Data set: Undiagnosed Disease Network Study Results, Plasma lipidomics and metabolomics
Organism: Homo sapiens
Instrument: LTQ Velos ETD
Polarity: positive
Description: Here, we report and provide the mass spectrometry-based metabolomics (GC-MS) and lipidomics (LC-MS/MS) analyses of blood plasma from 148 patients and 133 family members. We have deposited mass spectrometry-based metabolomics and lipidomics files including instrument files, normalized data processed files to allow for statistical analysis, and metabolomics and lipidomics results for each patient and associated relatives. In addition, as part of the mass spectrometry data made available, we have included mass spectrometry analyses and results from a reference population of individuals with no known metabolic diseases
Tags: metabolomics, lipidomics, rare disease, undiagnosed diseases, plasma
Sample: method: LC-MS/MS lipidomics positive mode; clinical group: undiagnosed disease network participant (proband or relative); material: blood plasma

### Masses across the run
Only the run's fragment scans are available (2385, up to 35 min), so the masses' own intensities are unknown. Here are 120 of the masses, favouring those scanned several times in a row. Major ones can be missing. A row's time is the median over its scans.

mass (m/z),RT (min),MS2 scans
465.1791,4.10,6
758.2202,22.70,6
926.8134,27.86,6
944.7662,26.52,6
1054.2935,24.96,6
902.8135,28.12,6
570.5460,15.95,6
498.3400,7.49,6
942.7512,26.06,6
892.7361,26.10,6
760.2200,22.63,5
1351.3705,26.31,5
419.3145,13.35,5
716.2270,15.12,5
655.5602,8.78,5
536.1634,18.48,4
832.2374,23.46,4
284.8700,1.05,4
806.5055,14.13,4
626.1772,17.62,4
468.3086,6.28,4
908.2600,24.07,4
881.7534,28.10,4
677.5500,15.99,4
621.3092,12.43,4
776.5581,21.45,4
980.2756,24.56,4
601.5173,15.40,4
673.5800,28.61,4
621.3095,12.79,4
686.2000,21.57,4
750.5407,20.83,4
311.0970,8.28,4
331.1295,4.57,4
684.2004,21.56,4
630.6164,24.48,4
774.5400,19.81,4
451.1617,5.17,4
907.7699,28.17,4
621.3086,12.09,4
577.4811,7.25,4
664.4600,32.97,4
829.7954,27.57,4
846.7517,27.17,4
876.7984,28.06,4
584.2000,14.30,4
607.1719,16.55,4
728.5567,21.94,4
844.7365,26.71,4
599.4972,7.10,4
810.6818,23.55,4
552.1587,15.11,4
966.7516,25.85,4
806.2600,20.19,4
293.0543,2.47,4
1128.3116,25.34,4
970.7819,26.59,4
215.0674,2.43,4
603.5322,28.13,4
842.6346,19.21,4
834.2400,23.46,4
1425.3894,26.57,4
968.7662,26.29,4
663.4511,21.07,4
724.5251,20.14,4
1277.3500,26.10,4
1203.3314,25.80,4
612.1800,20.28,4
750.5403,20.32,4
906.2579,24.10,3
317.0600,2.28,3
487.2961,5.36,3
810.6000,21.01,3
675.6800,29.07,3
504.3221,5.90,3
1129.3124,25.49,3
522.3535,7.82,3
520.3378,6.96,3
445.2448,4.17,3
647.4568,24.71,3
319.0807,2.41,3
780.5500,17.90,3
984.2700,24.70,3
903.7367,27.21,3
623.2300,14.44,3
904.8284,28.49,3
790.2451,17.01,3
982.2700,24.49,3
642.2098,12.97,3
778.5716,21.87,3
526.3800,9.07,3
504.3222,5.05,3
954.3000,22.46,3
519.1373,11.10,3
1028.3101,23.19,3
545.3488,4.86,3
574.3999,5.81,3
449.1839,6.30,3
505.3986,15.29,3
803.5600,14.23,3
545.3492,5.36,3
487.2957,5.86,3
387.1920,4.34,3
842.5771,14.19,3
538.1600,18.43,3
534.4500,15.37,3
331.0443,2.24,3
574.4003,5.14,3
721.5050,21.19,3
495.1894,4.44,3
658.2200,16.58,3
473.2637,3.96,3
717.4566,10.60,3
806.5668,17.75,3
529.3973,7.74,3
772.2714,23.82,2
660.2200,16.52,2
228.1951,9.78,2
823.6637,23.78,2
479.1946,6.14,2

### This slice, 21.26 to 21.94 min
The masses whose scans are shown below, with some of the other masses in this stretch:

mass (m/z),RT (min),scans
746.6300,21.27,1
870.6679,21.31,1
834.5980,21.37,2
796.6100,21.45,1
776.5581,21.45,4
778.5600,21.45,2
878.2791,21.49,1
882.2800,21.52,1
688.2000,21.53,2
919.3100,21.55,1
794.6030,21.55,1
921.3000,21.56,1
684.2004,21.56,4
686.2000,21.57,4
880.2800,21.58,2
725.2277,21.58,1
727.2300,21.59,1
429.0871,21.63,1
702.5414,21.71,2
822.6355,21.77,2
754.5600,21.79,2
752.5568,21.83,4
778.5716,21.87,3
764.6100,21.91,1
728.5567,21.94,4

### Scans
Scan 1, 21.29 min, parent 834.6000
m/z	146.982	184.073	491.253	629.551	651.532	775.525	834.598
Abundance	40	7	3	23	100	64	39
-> Tentative composition C46H86NNaO8P+. Likely class: Glycerophospholipids.
Fragment ions: 146.982 C2H5NaO4P+; 629.551 C41H73O4+; 775.525 C43H77NaO8P+ (C3H9N lost); 834.598 C46H86NNaO8P+ (precursor)

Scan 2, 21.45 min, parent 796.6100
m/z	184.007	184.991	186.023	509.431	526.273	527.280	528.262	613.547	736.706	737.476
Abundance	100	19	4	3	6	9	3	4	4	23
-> Tentative composition C46H85NO7P+. What was isolated is the M+2 isotope of that ion.

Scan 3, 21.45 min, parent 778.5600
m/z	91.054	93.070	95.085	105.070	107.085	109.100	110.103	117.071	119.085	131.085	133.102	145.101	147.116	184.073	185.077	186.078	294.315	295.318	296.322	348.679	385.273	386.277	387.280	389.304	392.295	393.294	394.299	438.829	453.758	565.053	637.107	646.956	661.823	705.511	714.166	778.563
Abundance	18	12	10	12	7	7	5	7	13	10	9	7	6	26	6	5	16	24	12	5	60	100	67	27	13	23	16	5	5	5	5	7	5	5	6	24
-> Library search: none. No confident formula. Small ions: 145.101 C11H13+, 131.085 C10H11+, 119.085 C9H11+, 109.100 C8H13+, 107.085 C8H11+, 105.070 C8H9+, 95.085 C7H11+, 93.070 C7H9+, 91.054 C7H7+.

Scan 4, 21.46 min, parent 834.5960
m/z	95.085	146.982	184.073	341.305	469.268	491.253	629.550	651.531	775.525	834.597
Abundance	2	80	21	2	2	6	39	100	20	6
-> Tentative composition C46H86NNaO8P+. Likely class: Glycerophospholipids.
Fragment ions: 146.982 C2H5NaO4P+; 491.253 C25H41NaO6P+; 629.550 C41H73O4+; 775.525 C43H77NaO8P+ (C3H9N lost); 834.597 C46H86NNaO8P+ (precursor)

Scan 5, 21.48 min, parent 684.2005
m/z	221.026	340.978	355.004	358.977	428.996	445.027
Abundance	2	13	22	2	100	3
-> Likely siloxane background ion. This scan alone may not settle the call.

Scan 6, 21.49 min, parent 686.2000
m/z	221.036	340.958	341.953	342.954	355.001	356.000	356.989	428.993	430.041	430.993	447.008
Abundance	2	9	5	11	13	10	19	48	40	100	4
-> Likely siloxane background ion. This scan alone may not settle the call.

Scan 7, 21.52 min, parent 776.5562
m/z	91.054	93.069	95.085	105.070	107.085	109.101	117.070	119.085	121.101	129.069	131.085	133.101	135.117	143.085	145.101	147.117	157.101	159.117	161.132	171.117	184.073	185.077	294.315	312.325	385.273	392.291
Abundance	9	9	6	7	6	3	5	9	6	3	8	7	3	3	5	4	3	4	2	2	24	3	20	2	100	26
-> Ion formula C45H79NO7P+; adduct and structure open.
Fragment ions: 91.054 C7H7+; 93.069 C7H9+; 95.085 C7H11+; 105.070 C8H9+; 107.085 C8H11+; 117.070 C9H9+; 119.085 C9H11+; 121.101 C9H13+; 131.085 C10H11+; 133.101 C10H13+; 145.101 C11H13+; 184.073 C5H15NO4P+; 294.315 C20H40N+; 385.273 C25H37O3+; 392.291 C20H43NO4P+

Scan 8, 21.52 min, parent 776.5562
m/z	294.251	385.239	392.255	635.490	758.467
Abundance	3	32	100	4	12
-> Ion formula C45H79NO7P+; adduct and structure open. Likely class: Glycerophospholipids. This scan alone may not settle the call.
Fragment ions: 385.239 C27H31NO+•; 392.255 C19H39NO5P+

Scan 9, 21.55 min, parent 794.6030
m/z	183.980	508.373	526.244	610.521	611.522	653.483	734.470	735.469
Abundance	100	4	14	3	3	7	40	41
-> Probably PC 38:3, C46H86NO8P, as [M+H-H2O]+.
Fragment ions: 508.373 C26H55NO6P+

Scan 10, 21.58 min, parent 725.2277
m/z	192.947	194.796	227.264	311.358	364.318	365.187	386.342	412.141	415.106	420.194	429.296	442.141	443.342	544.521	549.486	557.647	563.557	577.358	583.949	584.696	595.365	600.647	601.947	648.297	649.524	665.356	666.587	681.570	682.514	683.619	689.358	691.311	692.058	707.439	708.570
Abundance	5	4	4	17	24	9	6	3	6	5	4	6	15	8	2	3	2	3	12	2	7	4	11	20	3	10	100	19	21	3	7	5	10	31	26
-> Tentative composition C33H41O18+. This scan alone may not settle the call. Much of the strong signal is not assigned to this ion.

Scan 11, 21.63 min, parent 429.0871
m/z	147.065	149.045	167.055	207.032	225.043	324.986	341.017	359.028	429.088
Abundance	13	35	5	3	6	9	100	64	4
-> Likely siloxane background ion.

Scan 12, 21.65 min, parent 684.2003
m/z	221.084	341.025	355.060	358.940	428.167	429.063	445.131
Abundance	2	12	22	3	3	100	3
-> Likely siloxane background ion. This scan alone may not settle the call.

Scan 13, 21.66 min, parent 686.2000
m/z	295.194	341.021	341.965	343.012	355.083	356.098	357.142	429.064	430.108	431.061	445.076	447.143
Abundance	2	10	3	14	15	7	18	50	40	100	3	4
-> Likely siloxane background ion. This scan alone may not settle the call.

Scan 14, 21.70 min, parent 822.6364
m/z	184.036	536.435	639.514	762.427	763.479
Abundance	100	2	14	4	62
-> Tentative composition C48H89NO7P+. This scan alone may not settle the call.

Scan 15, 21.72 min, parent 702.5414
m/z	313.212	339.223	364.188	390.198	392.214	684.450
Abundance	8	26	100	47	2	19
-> Ion formula C39H77NO7P+; adduct and structure open. This scan alone may not settle the call.
Fragment ions: 313.212 C14H34O5P+; 364.188 C16H31NO6P+

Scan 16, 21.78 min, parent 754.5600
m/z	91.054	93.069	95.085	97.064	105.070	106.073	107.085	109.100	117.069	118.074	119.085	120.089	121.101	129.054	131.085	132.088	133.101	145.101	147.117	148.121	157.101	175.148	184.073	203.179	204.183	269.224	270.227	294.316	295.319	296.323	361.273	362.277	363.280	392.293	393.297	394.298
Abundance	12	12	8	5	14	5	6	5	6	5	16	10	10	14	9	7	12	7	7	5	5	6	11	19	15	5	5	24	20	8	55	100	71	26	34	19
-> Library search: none. No confident formula. Small ions: 147.117 C11H15+, 145.101 C11H13+, 133.101 C10H13+, 131.085 C10H11+, 129.054 C6H9O3+, 121.101 C9H13+, 119.085 C9H11+, 117.069 C9H9+, 107.085 C8H11+, 105.070 C8H9+, 95.085 C7H11+, 93.069 C7H9+, 91.054 C7H7+.

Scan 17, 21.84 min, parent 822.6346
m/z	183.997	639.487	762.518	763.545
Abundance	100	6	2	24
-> Tentative composition C48H89NO7P+. This scan alone may not settle the call. Much of the strong signal is not assigned to this ion.

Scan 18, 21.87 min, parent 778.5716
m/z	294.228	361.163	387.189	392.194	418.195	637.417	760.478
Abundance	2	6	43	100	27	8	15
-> Ion formula C45H81NO7P+; adduct and structure open. Likely class: Glycerophospholipids. This scan alone may not settle the call.

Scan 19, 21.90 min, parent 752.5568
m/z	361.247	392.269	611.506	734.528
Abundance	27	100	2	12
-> Tentative composition C43H79NO7P+.

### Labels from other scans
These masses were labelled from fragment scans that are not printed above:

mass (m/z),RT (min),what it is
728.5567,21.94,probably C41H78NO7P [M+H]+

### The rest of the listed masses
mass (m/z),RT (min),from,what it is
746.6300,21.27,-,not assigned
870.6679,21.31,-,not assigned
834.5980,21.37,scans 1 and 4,tentatively C46H86NNaO8P+
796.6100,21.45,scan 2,perhaps an isotope peak of C46H85NO7P+
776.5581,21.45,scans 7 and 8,C45H79NO7P+
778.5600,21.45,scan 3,not assigned
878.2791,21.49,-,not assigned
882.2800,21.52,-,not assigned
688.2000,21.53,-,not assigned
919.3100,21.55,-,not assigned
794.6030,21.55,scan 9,"likely PC 38:3, C46H86NO8P [M+H-H2O]+"
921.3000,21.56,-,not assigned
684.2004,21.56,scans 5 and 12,probably a siloxane background ion
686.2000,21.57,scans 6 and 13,probably a siloxane background ion
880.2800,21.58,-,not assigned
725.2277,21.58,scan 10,tentatively C33H41O18+ (the spectrum may be mixed)
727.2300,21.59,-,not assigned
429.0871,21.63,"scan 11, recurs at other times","probably a siloxane background ion (perhaps background, or a peak's tail)"
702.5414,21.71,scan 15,probably C39H77NO7P+
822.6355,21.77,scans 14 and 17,tentatively C48H89NO7P+
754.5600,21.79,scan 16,not assigned
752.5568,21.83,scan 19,tentatively C43H79NO7P+
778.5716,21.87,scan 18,probably C45H81NO7P+
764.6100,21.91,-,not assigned